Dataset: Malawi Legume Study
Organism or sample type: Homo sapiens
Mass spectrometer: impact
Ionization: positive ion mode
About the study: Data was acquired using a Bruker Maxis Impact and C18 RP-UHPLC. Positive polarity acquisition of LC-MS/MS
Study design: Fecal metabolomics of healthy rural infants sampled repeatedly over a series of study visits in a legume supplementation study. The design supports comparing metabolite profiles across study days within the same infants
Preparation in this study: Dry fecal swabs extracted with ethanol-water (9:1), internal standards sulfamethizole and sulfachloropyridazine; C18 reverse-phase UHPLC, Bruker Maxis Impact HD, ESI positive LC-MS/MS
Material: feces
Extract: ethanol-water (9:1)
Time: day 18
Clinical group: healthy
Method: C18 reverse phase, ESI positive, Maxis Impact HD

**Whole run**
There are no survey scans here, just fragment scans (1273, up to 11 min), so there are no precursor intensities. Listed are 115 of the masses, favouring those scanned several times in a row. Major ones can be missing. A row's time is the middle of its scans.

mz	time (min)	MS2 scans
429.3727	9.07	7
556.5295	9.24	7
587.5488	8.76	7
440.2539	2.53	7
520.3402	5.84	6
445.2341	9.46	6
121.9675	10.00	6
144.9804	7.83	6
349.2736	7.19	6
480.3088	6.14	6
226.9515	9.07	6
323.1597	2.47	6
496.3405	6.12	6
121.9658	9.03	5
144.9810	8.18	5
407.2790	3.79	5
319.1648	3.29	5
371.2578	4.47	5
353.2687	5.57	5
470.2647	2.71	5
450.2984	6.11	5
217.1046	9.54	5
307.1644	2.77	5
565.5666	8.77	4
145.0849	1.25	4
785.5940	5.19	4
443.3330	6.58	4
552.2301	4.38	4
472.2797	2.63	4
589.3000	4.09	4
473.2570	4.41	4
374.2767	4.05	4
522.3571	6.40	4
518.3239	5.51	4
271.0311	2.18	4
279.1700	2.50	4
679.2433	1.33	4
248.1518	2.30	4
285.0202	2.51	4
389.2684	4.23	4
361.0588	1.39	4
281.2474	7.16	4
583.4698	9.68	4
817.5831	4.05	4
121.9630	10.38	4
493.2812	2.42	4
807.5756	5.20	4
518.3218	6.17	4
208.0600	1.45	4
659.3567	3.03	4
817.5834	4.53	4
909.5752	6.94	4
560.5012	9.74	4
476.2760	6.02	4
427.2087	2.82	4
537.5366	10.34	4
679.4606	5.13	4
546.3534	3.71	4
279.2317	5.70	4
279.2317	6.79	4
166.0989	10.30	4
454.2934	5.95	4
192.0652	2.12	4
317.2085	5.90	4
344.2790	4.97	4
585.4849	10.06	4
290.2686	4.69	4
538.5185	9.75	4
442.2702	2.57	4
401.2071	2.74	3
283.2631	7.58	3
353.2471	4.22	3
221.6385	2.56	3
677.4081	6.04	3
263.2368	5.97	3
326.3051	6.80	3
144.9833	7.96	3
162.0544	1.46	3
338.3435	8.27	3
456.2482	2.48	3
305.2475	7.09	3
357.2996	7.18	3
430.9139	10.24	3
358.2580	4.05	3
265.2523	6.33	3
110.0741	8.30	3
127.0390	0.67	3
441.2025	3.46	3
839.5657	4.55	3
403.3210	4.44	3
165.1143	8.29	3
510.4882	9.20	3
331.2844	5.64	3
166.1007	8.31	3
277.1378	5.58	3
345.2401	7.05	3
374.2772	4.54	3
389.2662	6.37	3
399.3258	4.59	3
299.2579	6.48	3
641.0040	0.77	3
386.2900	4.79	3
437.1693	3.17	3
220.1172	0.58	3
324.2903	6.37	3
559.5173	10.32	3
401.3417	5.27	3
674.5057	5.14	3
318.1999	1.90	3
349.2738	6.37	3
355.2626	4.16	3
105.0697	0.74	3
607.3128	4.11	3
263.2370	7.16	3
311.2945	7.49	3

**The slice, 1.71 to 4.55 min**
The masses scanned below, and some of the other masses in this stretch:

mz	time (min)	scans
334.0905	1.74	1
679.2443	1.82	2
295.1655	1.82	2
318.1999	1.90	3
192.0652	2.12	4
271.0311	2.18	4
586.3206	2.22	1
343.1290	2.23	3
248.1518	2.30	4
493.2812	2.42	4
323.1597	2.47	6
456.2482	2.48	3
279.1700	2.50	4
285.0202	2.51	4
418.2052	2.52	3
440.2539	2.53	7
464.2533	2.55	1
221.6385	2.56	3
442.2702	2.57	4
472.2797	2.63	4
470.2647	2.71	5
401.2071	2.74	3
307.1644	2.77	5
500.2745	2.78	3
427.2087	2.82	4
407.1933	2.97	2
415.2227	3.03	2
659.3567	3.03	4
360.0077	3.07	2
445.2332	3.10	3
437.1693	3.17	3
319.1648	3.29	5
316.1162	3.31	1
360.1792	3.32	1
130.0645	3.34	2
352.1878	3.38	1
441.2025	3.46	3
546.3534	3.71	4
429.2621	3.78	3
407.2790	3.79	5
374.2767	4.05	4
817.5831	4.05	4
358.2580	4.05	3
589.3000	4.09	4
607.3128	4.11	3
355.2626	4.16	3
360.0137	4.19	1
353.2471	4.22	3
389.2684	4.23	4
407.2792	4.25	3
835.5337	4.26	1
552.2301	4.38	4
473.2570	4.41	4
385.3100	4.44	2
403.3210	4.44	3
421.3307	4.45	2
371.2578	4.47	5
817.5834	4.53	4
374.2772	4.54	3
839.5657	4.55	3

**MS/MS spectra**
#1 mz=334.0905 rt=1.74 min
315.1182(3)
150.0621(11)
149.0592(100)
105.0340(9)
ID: Unassigned.

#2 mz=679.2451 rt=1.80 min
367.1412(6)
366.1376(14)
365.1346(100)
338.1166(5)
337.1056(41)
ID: Best ion formula, uncertain: C35H35N8O5S+. This scan alone may not settle the call.
Possible structures for C35H34N8O5S [M+H]+ (probability): [C-]#[N+]C(=Cc1cc2c(s1)-c1ccc(N(C)CCOC(=O)NCc3ccc(COc4nc(N)nc5nc[nH]c45)cc3)cc1C2(C)C)C(=O)OC, p=15% | COC(=O)C(C#N)=Cc1cc2c(s1)-c1ccc(N(C)CCOC(=O)NCc3ccc(COc4nc(N)nc5nc[nH]c45)cc3)cc1C2(C)C, p=9% | none of these, p=76%

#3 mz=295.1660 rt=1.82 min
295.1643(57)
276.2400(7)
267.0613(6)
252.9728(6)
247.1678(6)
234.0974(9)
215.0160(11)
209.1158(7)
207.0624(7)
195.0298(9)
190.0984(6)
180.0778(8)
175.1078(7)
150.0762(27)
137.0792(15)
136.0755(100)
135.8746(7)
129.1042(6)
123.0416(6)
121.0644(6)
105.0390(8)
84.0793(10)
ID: [M+H]+ of C15H22N2O4; a weak lead is H-Tyr-Leu-OH, CC(C)CC(NC(=O)C(N)Cc1ccc(O)cc1)C(=O)O or something close to it. Class: Carboxylic acids and derivatives.
Assigned peaks: 121.0644: C8H9O+ | 136.0755: C8H10NO+ | 150.0762: C5H12NO4+ | 175.1078: C7H15N2O3+ | 295.1643: precursor

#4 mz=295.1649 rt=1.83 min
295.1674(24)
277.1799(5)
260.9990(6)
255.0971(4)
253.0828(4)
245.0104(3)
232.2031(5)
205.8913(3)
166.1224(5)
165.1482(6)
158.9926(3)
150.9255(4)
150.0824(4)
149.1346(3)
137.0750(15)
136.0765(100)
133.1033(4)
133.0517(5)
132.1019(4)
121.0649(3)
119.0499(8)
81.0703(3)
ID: Likely formula C15H22N2O4 ([M+H]+, ion C15H23N2O4+). Class: Carboxylic acids and derivatives.
Assigned peaks: 119.0499: C8H7O+ | 136.0765: C8H10NO+ | 166.1224: C10H16NO+ | 295.1674: precursor
Possible structures for C15H22N2O4 [M+H]+ (probability): H-Tyr-Leu-OH, CC(C)CC(NC(=O)C(N)Cc1ccc(O)cc1)C(=O)O, p=14% | CCCCC(NC(=O)C(N)Cc1ccc(O)cc1)C(=O)O, p=4% | none of these, p=82%

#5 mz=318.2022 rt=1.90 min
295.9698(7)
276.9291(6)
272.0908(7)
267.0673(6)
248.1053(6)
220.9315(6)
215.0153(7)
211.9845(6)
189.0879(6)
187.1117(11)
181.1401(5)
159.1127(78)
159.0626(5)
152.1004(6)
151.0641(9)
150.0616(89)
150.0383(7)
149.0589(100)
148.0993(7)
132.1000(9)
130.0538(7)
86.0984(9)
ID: Best ion formula, uncertain: C14H28N3O5+. This scan alone may not settle the call.
Assigned peaks: 159.1127: C7H15N2O2+ | 187.1117: C13H15O+ | 189.0879: C7H13N2O4+
Possible structures for C14H27N3O5 [M+H]+ (probability): Ser-Val-Leu, CC(C)CC(NC(=O)C(NC(=O)C(N)CO)C(C)C)C(=O)O, p=20% | Ser-Val-Ile, CCC(C)C(NC(=O)C(NC(=O)C(N)CO)C(C)C)C(=O)O, p=9% | Ser-Leu-Val, CC(C)CC(NC(=O)C(N)CO)C(=O)NC(C(=O)O)C(C)C, p=5% | Leu-Ser-Val, CC(C)CC(N)C(=O)NC(CO)C(=O)NC(C(=O)O)C(C)C, p=3% | none of these, p=63%

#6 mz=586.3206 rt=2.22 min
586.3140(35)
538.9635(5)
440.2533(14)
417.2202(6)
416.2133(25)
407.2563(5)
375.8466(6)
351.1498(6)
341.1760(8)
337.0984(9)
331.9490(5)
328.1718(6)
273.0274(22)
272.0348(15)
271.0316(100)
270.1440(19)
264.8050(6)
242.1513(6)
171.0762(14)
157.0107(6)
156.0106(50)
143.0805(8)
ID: Likely formula C25H43N7O9 ([M+H]+, ion C25H44N7O9+). This scan alone may not settle the call.
Assigned peaks: 171.0762: C7H11N2O3+ | 270.1440: C12H20N3O4+ | 271.0316: C8H7N4O7+ | 337.0984: C10H17N4O9+ | 341.1760: C10H25N6O7+ | 416.2133: C17H30N5O7+ | 586.3140: precursor

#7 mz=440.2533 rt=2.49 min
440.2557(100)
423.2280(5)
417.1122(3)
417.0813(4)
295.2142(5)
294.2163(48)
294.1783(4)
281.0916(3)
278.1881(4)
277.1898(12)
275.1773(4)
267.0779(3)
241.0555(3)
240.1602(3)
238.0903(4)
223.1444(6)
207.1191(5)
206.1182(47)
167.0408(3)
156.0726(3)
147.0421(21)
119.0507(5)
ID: Likely formula C25H33N3O4 ([M+H]+, ion C25H34N3O4+).
Assigned peaks: 147.0421: C7H5N3O+• | 206.1182: C12H16NO2+ | 223.1444: C12H19N2O2+ | 240.1602: C13H22NO3+ | 267.0779: C15H11N2O3+ | 277.1898: C16H25N2O2+ | 281.0916: C16H13N2O3+ | 294.2163: C16H28N3O2+ | 295.2142: C17H29NO3+• | 423.2280: C25H31N2O4+ loss of NH3 | 440.2557: precursor
Possible structures for C25H33N3O4 [M+H]+ (probability): O=C(C=Cc1ccc(O)cc1)NCCCCNCCCNC(=O)CCc1ccc(O)cc1 (in silico), p=20% | none of these, p=80%

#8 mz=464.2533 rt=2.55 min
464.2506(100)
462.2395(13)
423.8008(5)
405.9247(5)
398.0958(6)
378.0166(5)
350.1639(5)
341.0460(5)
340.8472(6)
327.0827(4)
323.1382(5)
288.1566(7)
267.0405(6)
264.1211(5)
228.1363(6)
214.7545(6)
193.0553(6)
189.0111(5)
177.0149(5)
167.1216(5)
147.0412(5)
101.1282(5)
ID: The ion is C25H35N3NaO4+. Another ion of the same compound would help confirm this.

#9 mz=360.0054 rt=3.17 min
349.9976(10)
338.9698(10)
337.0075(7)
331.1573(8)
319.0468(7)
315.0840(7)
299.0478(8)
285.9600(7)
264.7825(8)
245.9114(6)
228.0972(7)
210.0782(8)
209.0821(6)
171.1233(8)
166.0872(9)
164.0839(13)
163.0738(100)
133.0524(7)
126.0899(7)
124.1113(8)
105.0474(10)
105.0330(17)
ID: By mass alone: 124.1113 C8H14N+.

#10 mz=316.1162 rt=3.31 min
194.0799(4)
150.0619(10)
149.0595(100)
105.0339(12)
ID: Best ion formula, uncertain: C17H18NO5+. This scan alone may not settle the call.
Assigned peaks: 105.0339: C7H5O+ | 149.0595: C9H9O2+

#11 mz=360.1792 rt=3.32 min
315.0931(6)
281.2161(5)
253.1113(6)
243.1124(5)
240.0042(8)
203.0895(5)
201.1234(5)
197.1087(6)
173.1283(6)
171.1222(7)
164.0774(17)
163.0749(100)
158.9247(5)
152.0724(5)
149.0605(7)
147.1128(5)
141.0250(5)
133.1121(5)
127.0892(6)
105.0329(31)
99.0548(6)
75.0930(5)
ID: Best ion formula, uncertain: C20H26NO5+.
Assigned peaks: 105.0329: C7H5O+ | 149.0605: C9H9O2+ | 163.0749: C10H11O2+

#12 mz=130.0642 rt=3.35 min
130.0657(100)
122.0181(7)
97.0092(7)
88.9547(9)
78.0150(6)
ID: The ion is C9H8N+. This scan alone may not settle the call.

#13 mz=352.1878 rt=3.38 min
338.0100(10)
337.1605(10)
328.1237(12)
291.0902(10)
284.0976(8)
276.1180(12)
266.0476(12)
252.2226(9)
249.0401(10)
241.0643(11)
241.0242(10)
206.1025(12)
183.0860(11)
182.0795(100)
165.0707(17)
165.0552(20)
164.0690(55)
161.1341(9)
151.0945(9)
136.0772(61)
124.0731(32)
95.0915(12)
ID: Not annotated.

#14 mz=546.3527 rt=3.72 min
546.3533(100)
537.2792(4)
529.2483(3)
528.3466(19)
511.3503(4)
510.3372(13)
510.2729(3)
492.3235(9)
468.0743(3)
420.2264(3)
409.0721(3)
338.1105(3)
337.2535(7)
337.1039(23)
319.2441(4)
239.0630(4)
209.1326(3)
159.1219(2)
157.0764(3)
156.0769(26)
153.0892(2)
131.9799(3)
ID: The ion is C30H48N3O6+. Class: Steroids and steroid derivatives.
Assigned peaks: 131.9799: C2N2O5+• | 156.0769: C6H10N3O2+ | 157.0764: C10H9N2+ | 209.1326: C16H17+ | 319.2441: C24H31+ | 337.2535: C24H33O+ | 420.2264: C22H32N2O6+• | 492.3235: C30H42N3O3+ loss of 3 H2O | 528.3466: C30H46N3O5+ loss of H2O | 546.3533: precursor

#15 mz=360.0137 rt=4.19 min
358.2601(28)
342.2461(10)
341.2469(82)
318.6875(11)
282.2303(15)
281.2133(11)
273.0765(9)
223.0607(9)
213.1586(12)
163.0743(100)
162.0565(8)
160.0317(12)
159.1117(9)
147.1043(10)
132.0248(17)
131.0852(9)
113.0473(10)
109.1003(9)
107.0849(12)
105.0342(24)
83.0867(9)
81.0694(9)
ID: By mass alone: 131.0852 C10H11+, 107.0849 C8H11+, 81.0694 C6H9+.

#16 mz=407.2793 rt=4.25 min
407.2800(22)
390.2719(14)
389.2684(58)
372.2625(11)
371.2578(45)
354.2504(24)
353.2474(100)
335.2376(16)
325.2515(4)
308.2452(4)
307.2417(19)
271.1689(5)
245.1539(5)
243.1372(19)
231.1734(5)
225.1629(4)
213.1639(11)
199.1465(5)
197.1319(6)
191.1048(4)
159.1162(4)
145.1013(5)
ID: Level 3: C24H38O5 | [M+H]+ | 3-alpha-7-beta-12-keto or isomer | C12CC(=O)C3(C)C(C(C)CCC(=O)O)CCC3C1C(O)CC1CC(O)CCC12C. Belongs to Steroids and steroid derivatives.
Assigned peaks: 145.1013: C11H13+ | 159.1162: C12H15+ | 197.1319: C15H17+ | 213.1639: C16H21+ | 231.1734: C16H23O+ | 245.1539: C16H21O2+ | 307.2417: C23H31+ | 325.2515: C23H33O+ | 335.2376: C24H31O+ | 353.2474: C24H33O2+ loss of 3 H2O | 371.2578: C24H35O3+ loss of 2 H2O | 389.2684: C24H37O4+ loss of H2O | 407.2800: precursor

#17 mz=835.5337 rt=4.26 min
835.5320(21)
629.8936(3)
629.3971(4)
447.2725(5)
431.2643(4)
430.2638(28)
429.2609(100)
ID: Appears at about the same time as scan 16, and together they fit one molecule, C24H38O5, as [M+H]+ there and [2M+Na]+ here. So this ion is probably C48H76NaO10+.
Assigned peaks: 429.2609: C24H38NaO5+

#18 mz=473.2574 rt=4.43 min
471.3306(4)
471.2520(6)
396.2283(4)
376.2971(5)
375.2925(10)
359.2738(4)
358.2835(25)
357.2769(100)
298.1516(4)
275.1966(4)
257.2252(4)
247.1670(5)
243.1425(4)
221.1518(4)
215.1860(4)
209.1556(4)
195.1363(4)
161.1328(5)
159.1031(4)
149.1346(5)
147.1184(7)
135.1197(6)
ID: The ion is C24H41O7S+. This scan alone may not settle the call. Much of the strong signal is not assigned to this ion.

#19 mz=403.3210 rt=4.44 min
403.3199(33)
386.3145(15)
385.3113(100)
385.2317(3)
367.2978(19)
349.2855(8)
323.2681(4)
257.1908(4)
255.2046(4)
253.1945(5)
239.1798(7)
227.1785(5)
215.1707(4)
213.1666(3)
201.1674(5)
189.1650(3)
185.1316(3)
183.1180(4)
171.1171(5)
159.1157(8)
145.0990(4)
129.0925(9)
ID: Likely formula C26H42O3 ([M+H]+, ion C26H43O3+). This scan alone may not settle the call.
Assigned peaks: 171.1171: C13H15+ | 227.1785: C17H23+ | 257.1908: C18H25O+ | 367.2978: C26H39O+ loss of 2 H2O | 385.3113: C26H41O2+ loss of H2O | 403.3199: precursor

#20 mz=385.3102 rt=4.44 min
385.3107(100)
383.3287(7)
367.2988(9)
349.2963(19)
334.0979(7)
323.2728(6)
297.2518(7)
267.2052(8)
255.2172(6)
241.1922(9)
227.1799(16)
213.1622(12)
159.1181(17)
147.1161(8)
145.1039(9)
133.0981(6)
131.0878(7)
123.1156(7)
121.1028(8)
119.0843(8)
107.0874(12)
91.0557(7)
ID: Best ion formula, uncertain: C26H41O2+.

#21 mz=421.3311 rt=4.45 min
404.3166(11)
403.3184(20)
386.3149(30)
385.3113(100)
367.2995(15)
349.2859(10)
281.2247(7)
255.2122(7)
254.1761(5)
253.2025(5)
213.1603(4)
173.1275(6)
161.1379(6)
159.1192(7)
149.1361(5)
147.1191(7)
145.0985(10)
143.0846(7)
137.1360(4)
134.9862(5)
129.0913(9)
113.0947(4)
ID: The ion is C26H45O4+. This scan alone may not settle the call.
Assigned peaks: 129.0913: C7H13O2+ | 143.0846: C11H11+ | 367.2995: C26H39O+ loss of 3 H2O | 385.3113: C26H41O2+ loss of 2 H2O | 403.3184: C26H43O3+ loss of H2O

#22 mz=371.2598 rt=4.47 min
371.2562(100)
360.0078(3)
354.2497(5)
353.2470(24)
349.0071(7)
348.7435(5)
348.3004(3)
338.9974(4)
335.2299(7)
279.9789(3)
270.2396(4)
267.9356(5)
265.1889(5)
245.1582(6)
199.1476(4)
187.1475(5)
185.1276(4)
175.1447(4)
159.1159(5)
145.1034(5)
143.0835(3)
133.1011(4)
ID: The ion is C24H35O3+. This scan alone may not settle the call.

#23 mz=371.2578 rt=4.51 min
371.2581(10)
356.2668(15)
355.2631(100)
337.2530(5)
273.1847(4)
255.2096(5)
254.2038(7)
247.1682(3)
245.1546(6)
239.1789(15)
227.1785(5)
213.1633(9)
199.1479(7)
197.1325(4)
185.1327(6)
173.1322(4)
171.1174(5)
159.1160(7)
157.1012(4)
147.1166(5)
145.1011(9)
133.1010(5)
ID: The ion is C24H35O3+.

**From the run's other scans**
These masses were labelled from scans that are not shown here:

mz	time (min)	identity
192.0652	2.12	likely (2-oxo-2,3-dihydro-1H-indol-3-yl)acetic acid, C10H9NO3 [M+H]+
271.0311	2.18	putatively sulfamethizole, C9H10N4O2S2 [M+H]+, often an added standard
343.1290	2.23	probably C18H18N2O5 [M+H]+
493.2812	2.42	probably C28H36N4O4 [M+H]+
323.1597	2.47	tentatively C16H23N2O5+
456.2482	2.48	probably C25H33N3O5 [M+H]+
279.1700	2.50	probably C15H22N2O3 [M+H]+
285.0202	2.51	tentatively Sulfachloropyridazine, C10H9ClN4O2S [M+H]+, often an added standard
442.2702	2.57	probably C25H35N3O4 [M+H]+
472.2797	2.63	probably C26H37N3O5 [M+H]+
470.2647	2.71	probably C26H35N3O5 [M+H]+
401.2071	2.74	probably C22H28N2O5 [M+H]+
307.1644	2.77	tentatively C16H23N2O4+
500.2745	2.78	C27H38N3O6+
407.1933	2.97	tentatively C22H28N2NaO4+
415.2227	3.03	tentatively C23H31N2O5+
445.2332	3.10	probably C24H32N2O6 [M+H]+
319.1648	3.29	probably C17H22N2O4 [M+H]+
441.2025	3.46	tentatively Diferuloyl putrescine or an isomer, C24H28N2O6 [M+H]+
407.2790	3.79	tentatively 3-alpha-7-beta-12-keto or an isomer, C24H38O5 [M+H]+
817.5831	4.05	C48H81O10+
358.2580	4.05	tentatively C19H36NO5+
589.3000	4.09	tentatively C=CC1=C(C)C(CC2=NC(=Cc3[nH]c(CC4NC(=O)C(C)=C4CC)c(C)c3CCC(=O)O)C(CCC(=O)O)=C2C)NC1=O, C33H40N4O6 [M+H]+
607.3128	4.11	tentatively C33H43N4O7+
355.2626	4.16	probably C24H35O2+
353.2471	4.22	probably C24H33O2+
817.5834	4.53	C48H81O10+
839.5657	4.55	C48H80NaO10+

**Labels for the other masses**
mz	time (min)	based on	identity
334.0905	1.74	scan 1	unknown
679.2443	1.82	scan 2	tentatively C35H35N8O5S+
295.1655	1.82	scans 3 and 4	tentatively H-Tyr-Leu-OH or an isomer, C15H22N2O4 [M+H]+
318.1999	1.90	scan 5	tentatively C14H28N3O5+
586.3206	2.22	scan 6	probably C25H43N7O9 [M+H]+
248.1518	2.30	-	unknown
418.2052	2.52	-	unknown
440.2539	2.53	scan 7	probably C25H33N3O4 [M+H]+
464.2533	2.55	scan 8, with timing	probably [M+Na]+ of the molecule that gives 442.2702 (C25H35N3O4)
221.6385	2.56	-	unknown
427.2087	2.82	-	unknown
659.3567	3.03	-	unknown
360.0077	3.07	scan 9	unknown
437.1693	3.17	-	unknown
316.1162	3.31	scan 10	tentatively C17H18NO5+
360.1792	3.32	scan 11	tentatively C20H26NO5+
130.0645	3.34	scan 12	probably C9H8N+
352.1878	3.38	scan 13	unknown
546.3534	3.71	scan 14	C30H48N3O6+
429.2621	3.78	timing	probably [M+Na]+ of the molecule that gives 407.2790 (tentatively 3-alpha-7-beta-12-keto or an isomer)
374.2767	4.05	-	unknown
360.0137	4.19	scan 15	unknown
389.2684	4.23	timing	probably [M+H-H2O]+ of the molecule that gives 407.2792 (tentatively 3-alpha-7-beta-12-keto or an isomer)
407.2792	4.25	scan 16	tentatively 3-alpha-7-beta-12-keto or an isomer, C24H38O5 [M+H]+
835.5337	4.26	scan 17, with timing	probably [2M+Na]+ of the molecule that gives 407.2792 (tentatively 3-alpha-7-beta-12-keto or an isomer)
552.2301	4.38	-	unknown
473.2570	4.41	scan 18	probably C24H41O7S+ (the spectrum may be mixed)
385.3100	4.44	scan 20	tentatively C26H41O2+
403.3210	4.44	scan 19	probably C26H42O3 [M+H]+
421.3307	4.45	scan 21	probably C26H45O4+
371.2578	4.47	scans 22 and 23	probably C24H35O3+
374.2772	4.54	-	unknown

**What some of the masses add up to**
- At 2.57 min, 2 masses probably come from one molecule, C25H35N3O4: 442.2702 [M+H]+ and 464.2533 [M+Na]+.
- At 3.79 min, 2 masses probably come from one molecule, tentatively 3-alpha-7-beta-12-keto or an isomer (C24H38O5): 407.2790 [M+H]+ and 429.2621 [M+Na]+.
- At 4.25 min, 3 masses probably come from one molecule, tentatively 3-alpha-7-beta-12-keto or an isomer (C24H38O5): 407.2792 [M+H]+, 389.2684 [M+H-H2O]+ and 835.5337 [2M+Na]+.